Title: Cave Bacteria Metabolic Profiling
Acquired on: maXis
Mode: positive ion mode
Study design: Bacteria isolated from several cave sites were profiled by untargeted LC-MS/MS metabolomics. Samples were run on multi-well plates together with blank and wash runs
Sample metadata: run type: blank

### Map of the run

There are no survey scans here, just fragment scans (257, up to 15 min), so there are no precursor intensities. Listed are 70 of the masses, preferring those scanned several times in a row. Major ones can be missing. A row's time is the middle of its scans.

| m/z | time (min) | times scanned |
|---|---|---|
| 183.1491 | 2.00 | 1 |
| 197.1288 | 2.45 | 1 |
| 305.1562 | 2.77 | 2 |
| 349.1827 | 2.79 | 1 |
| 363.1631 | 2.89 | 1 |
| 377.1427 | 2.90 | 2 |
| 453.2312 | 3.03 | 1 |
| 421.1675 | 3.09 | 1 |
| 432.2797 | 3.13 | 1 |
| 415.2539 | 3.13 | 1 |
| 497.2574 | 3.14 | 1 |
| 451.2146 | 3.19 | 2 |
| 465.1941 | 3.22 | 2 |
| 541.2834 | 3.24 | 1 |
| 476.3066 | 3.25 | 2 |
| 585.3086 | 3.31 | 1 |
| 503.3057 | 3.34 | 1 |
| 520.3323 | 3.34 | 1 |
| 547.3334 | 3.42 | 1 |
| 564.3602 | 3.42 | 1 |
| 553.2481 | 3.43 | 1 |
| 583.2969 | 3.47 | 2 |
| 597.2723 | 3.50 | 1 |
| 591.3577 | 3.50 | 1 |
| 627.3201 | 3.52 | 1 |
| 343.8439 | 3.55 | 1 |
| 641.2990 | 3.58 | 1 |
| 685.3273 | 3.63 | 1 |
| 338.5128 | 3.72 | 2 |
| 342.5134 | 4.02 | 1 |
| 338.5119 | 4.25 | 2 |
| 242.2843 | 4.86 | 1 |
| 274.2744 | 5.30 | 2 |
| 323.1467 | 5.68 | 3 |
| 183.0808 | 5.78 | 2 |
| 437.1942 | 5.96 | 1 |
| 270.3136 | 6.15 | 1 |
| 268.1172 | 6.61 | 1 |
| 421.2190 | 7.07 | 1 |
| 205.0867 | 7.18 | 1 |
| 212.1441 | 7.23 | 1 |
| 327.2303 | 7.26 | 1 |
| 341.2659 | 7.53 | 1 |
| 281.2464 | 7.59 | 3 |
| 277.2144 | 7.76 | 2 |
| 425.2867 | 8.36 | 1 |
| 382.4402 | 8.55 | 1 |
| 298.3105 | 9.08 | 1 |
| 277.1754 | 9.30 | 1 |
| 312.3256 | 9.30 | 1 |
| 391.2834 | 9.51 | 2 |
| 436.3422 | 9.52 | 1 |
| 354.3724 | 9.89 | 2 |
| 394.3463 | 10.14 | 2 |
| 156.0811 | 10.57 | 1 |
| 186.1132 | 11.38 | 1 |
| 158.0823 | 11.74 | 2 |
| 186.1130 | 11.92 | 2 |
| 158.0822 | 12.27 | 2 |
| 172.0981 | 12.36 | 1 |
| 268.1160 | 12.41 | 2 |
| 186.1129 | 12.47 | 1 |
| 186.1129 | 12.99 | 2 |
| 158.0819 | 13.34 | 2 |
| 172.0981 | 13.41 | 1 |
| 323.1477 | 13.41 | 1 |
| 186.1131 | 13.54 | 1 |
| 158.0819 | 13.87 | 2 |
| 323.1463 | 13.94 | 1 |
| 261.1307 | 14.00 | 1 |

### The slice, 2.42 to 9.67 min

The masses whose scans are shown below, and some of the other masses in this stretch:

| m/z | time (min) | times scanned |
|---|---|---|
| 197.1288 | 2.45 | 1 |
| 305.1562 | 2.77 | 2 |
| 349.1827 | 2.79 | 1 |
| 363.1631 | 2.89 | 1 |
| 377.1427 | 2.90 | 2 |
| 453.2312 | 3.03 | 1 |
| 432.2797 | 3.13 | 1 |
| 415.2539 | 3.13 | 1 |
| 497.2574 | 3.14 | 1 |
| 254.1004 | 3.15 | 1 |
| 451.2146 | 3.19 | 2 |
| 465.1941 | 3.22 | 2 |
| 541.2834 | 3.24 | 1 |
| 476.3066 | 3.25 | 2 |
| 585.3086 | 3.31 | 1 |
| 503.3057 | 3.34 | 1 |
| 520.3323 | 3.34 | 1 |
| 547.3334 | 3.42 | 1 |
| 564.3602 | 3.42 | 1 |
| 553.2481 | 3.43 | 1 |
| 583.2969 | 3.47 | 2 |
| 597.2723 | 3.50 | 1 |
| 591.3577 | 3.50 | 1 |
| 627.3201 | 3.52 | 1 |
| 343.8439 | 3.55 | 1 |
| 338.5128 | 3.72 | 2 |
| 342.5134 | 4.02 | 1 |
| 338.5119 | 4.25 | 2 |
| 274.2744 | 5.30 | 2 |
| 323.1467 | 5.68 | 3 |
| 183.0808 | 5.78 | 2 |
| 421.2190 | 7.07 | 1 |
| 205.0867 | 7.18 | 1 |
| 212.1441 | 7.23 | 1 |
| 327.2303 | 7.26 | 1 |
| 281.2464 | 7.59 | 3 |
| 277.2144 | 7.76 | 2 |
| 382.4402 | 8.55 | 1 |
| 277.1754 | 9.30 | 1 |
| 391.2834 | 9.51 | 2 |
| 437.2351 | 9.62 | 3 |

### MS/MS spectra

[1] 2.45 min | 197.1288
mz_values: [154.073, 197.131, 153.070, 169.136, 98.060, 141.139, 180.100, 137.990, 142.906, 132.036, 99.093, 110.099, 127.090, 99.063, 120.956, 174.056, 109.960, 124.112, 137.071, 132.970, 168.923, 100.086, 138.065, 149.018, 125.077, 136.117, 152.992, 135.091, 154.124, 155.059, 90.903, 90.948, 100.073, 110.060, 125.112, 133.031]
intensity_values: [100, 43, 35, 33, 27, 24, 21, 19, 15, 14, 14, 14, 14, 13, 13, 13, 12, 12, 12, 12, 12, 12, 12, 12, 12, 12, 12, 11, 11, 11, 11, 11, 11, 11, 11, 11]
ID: Tentative composition C10H17N2O2+. Much of the strong signal is not assigned to this ion.

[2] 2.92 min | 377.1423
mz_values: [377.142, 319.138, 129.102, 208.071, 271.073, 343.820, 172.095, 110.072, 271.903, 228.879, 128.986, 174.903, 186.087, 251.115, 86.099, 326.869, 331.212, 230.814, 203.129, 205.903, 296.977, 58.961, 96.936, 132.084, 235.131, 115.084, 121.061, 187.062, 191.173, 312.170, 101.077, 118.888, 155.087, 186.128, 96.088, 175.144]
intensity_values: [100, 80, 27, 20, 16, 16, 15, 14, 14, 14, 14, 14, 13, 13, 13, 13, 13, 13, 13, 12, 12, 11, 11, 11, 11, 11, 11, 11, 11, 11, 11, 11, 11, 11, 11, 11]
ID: Tentative composition C17H21N4O6+. This scan alone may not settle the call.

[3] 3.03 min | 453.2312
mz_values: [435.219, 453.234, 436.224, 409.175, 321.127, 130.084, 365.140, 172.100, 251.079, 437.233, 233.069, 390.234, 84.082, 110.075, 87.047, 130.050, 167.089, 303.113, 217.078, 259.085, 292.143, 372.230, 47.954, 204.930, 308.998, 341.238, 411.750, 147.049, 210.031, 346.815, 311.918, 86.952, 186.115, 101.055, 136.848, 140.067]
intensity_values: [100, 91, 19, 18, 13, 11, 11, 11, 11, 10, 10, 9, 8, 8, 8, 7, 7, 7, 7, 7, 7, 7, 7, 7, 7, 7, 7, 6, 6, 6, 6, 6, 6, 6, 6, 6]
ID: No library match. Formula: undetermined. Precursor loses H2O to 435.219. By mass alone: 84.082 C5H10N+.

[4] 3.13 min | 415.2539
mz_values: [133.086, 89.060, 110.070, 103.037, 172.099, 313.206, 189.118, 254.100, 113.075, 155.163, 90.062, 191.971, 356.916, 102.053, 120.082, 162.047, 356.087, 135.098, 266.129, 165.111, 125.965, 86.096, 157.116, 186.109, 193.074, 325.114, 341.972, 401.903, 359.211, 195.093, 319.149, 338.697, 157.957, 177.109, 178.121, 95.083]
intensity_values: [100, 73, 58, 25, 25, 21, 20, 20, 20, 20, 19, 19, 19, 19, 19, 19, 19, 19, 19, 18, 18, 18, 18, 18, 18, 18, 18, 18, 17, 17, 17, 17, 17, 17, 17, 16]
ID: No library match. Formula: undetermined. By mass alone: 89.060 C4H9O2+, 86.096 C5H12N+. Possible markers: 89.060 (polyethylene glycol unit), 86.096 (leucine or isoleucine immonium).

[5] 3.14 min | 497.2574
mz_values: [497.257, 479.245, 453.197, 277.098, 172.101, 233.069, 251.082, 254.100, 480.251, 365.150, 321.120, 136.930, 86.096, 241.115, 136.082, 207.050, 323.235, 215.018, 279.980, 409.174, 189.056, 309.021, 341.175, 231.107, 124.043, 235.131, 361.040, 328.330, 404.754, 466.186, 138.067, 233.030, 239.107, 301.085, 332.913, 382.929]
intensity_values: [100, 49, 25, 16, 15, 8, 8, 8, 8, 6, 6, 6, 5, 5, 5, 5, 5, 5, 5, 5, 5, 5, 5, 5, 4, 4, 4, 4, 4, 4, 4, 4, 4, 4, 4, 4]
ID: Tentative composition C23H37N4O8+. This ion alone may not settle the call. Estimated probability 0.58.
Peaks: 497.257 C23H37N4O8+ precursor | 479.245 C23H35N4O7+ (H2O lost) | 453.197 C20H29N4O8+ (C3H8 lost) | 409.174 C18H25N4O7+ (C5H12O lost) | 365.150 C21H21N2O4+ | 323.235 C18H31N2O3+ (C5H6N2O5 lost) | 321.120 C14H17N4O5+ (C9H20O3 lost) | 251.082 C15H11N2O2+ | 241.115 C6H17N4O6+ | 239.107 C16H15O2+ | 231.107 C8H15N4O4+ | 189.056 C11H9O3+ | 138.067 C6H8N3O+ | 86.096 C5H12N+

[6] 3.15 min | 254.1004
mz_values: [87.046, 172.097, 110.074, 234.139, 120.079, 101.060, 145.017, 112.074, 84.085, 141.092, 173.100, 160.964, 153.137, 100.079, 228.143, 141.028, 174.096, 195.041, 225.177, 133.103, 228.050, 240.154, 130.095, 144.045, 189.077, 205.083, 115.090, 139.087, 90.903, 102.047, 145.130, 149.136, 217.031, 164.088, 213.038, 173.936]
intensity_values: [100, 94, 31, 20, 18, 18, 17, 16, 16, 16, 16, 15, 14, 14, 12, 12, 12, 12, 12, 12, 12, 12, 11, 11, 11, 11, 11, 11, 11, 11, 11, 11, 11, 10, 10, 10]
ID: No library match. Formula candidates: C12H16NO5+ 0.15. By mass alone: 87.046 C4H7O2+.

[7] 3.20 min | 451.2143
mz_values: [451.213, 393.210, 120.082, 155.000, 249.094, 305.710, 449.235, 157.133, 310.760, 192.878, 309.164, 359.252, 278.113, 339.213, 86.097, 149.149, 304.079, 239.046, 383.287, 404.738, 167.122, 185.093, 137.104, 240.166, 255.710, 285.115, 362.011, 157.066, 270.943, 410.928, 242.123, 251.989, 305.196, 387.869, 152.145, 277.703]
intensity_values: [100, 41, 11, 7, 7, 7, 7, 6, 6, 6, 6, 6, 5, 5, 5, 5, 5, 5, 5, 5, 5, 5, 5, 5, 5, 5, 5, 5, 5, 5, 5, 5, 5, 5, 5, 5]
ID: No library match. Formula: undetermined. By mass alone: 152.145 C10H18N+, 86.097 C5H12N+.

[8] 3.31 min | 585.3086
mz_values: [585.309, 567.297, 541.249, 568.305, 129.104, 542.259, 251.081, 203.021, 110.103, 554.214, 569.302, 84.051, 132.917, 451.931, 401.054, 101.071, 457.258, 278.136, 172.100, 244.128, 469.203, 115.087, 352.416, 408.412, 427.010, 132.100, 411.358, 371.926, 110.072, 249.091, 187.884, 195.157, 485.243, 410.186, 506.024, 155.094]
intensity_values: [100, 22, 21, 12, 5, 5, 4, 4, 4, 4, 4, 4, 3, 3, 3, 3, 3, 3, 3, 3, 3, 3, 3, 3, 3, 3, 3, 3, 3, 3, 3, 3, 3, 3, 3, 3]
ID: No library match. Formula candidates: C37H42N2NaO3+ 0.12; C34H41N4O5+ 0.12. Precursor loses H2O to 567.297. By mass alone: 129.104 C6H13N2O+, 115.087 C5H11N2O+, 101.071 C4H9N2O+.

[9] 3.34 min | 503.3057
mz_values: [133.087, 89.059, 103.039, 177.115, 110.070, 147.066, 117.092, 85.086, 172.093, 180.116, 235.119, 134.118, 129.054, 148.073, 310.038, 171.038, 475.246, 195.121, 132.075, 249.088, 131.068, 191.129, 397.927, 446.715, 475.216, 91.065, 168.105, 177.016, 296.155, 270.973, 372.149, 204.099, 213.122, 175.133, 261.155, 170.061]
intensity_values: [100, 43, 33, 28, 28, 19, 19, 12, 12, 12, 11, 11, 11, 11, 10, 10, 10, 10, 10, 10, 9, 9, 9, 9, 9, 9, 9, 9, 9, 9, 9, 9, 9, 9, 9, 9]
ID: Likely undecaethylene glycol, OCCOCCOCCOCCOCCOCCOCCOCCOCCOCCOCCO (C22H46O12, [M+H]+). Estimated probability 0.85.
Peaks: 235.119 C10H19O6+ | 195.121 C8H19O5+ (*OCCOCCOCCOCCO) | 191.129 C9H19O4+ | 175.133 C9H19O3+ | 147.066 C6H11O4+ | 133.087 C6H13O3+ (*CCOCCOCCO) | 129.054 C6H9O3+ | 117.092 C6H13O2+ | 103.039 C4H7O3+ | 89.059 C4H9O2+ (*CCOCCO)
Ranked candidates for C22H46O12 [M+H]+: undecaethylene glycol, OCCOCCOCCOCCOCCOCCOCCOCCOCCOCCOCCO, p=85% | something else, p=15%

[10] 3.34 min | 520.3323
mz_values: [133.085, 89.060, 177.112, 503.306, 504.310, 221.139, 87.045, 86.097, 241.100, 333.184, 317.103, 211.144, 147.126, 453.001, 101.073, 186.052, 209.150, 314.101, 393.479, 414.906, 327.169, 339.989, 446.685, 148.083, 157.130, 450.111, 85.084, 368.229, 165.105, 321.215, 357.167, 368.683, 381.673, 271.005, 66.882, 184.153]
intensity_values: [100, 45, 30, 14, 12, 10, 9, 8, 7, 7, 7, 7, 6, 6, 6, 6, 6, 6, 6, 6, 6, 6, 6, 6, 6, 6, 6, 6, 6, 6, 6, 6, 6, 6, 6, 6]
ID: Appears at about the same time as scan 9, and the two masses fit one molecule, C22H46O12, as [M+H]+ there and [M+NH4]+ here. Likely undecaethylene glycol, OCCOCCOCCOCCOCCOCCOCCOCCOCCOCCOCCO (C22H46O12, [M+NH4]+). Estimated probability 0.83.
Peaks: 503.306 C22H47O12+ (NH3 lost) | 221.139 C10H21O5+ (*CCOCCOCCOCCOCCO) | 177.112 C8H17O4+ (*CCOCCOCCOCCO) | 133.085 C6H13O3+ (*CCOCCOCCO) | 89.060 C4H9O2+ (*CCOCCO) | 87.045 C4H7O2+
Ranked candidates for C22H46O12 [M+NH4]+: undecaethylene glycol, OCCOCCOCCOCCOCCOCCOCCOCCOCCOCCOCCO, p=83% | CCOC(O)COCCOCCOCCOCCOCCOCCOCCOCCOCCO, p=10% | something else, p=7%

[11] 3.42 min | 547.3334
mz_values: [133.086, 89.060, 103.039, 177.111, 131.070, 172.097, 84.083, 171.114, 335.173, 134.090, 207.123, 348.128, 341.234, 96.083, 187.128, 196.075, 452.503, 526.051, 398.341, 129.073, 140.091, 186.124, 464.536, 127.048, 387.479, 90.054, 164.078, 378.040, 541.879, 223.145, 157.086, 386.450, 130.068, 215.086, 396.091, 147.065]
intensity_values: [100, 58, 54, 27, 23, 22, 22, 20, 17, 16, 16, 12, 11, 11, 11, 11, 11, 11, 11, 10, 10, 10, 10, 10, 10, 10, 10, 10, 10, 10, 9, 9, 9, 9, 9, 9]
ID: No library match. Formula: undetermined. By mass alone: 96.083 C6H10N+, 90.054 C3H8NO2+, 89.060 C4H9O2+, 84.083 C5H10N+. Possible markers: 89.060 (polyethylene glycol unit), 84.083 (lysine or pipecolate immonium).

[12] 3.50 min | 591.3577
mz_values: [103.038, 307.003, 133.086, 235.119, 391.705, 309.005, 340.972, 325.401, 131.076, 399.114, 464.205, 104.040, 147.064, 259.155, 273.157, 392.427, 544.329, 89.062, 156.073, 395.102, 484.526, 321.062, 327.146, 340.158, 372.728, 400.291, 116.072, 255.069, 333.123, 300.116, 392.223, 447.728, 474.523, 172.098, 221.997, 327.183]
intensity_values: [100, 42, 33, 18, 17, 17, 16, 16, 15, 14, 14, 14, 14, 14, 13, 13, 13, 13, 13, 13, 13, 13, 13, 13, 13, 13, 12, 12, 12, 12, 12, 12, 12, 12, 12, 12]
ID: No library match. Formula: undetermined. By mass alone: 116.072 C5H10NO2+, 103.038 C4H7O3+.

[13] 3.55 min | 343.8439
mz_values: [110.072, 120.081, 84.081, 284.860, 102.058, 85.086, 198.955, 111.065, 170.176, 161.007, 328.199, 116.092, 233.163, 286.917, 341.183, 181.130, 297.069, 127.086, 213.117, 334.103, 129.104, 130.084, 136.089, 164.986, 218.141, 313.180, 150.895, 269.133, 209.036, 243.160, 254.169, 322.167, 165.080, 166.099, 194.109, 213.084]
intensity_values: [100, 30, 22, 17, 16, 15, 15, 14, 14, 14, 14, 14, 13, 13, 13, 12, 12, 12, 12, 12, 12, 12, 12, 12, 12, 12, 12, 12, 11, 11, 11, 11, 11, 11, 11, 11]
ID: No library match. Formula: undetermined. By mass alone: 129.104 C6H13N2O+, 84.081 C5H10N+. Possible markers: 84.081 (lysine or pipecolate immonium).

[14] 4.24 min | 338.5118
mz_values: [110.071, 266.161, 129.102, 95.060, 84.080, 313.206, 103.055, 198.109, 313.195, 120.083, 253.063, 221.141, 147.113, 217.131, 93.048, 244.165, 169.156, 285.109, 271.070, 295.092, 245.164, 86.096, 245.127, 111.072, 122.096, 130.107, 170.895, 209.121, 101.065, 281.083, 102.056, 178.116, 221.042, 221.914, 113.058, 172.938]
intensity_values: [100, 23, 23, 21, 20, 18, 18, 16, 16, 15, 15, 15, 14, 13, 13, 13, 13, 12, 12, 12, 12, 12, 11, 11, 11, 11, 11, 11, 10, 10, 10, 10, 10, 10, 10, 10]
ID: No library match. Formula: undetermined. By mass alone: 102.056 C4H8NO2+, 86.096 C5H12N+, 84.080 C5H10N+. Possible markers: 84.080 (lysine or pipecolate immonium).

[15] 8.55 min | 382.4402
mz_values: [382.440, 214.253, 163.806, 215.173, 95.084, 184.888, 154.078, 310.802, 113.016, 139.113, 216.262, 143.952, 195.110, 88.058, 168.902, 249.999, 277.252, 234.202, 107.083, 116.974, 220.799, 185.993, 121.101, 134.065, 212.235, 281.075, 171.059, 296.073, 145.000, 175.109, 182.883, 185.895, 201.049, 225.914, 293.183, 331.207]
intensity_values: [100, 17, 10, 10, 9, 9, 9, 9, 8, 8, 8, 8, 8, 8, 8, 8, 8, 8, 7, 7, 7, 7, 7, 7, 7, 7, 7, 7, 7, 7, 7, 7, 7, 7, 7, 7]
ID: Tentative composition C26H56N+.

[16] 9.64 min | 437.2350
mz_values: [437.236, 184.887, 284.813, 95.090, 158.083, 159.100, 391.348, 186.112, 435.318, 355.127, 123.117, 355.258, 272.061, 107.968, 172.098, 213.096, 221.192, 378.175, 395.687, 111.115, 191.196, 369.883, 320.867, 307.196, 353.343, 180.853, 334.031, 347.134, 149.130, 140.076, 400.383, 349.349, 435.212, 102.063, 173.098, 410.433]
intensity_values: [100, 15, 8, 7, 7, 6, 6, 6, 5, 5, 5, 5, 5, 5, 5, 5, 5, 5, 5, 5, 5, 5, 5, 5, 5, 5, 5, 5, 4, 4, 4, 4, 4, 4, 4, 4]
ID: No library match. Formula: undetermined. By mass alone: 111.115 C8H15+.

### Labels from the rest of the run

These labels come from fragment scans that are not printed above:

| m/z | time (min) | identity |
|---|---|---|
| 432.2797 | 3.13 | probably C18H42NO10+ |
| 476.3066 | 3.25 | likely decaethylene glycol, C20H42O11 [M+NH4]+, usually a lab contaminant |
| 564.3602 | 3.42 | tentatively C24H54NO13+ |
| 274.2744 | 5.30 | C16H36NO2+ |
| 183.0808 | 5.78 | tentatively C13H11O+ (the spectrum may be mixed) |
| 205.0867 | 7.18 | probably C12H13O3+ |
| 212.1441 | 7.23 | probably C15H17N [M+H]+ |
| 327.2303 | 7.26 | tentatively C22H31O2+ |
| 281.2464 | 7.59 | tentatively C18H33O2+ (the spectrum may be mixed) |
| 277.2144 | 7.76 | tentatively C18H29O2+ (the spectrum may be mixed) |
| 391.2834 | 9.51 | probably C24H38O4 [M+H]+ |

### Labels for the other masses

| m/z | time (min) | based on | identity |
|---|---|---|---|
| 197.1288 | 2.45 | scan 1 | tentatively C10H17N2O2+ (the spectrum may be mixed) |
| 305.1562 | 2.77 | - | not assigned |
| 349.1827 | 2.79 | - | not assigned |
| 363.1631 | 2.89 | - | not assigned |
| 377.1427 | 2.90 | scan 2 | tentatively C17H21N4O6+ |
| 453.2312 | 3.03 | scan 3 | not assigned |
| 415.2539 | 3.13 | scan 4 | not assigned |
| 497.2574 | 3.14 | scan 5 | tentatively C23H37N4O8+ |
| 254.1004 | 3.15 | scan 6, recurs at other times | not assigned (perhaps background, or a peak's tail) |
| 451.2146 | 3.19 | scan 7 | not assigned |
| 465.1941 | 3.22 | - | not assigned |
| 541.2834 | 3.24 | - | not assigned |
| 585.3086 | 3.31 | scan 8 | not assigned |
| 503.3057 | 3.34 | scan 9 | likely undecaethylene glycol, C22H46O12 [M+H]+, usually a lab contaminant |
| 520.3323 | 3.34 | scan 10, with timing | probably [M+NH4]+ of the molecule that gives 503.3057 (likely undecaethylene glycol), usually a lab contaminant |
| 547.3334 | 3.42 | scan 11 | not assigned |
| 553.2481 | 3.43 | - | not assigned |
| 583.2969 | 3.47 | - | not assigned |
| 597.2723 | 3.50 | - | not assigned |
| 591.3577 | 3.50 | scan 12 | not assigned |
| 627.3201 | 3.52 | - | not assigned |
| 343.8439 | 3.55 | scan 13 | not assigned |
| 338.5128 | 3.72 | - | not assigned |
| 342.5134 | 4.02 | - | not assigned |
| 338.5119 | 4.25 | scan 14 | not assigned |
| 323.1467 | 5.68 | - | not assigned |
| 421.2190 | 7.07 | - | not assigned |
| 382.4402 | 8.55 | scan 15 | tentatively C26H56N+ |
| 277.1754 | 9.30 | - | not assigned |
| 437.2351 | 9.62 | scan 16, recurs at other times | not assigned (perhaps background, or a peak's tail) |

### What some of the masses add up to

- At 3.34 min, 2 masses probably come from one molecule, likely undecaethylene glycol (C22H46O12), usually a lab contaminant: 503.3057 [M+H]+ and 520.3323 [M+NH4]+.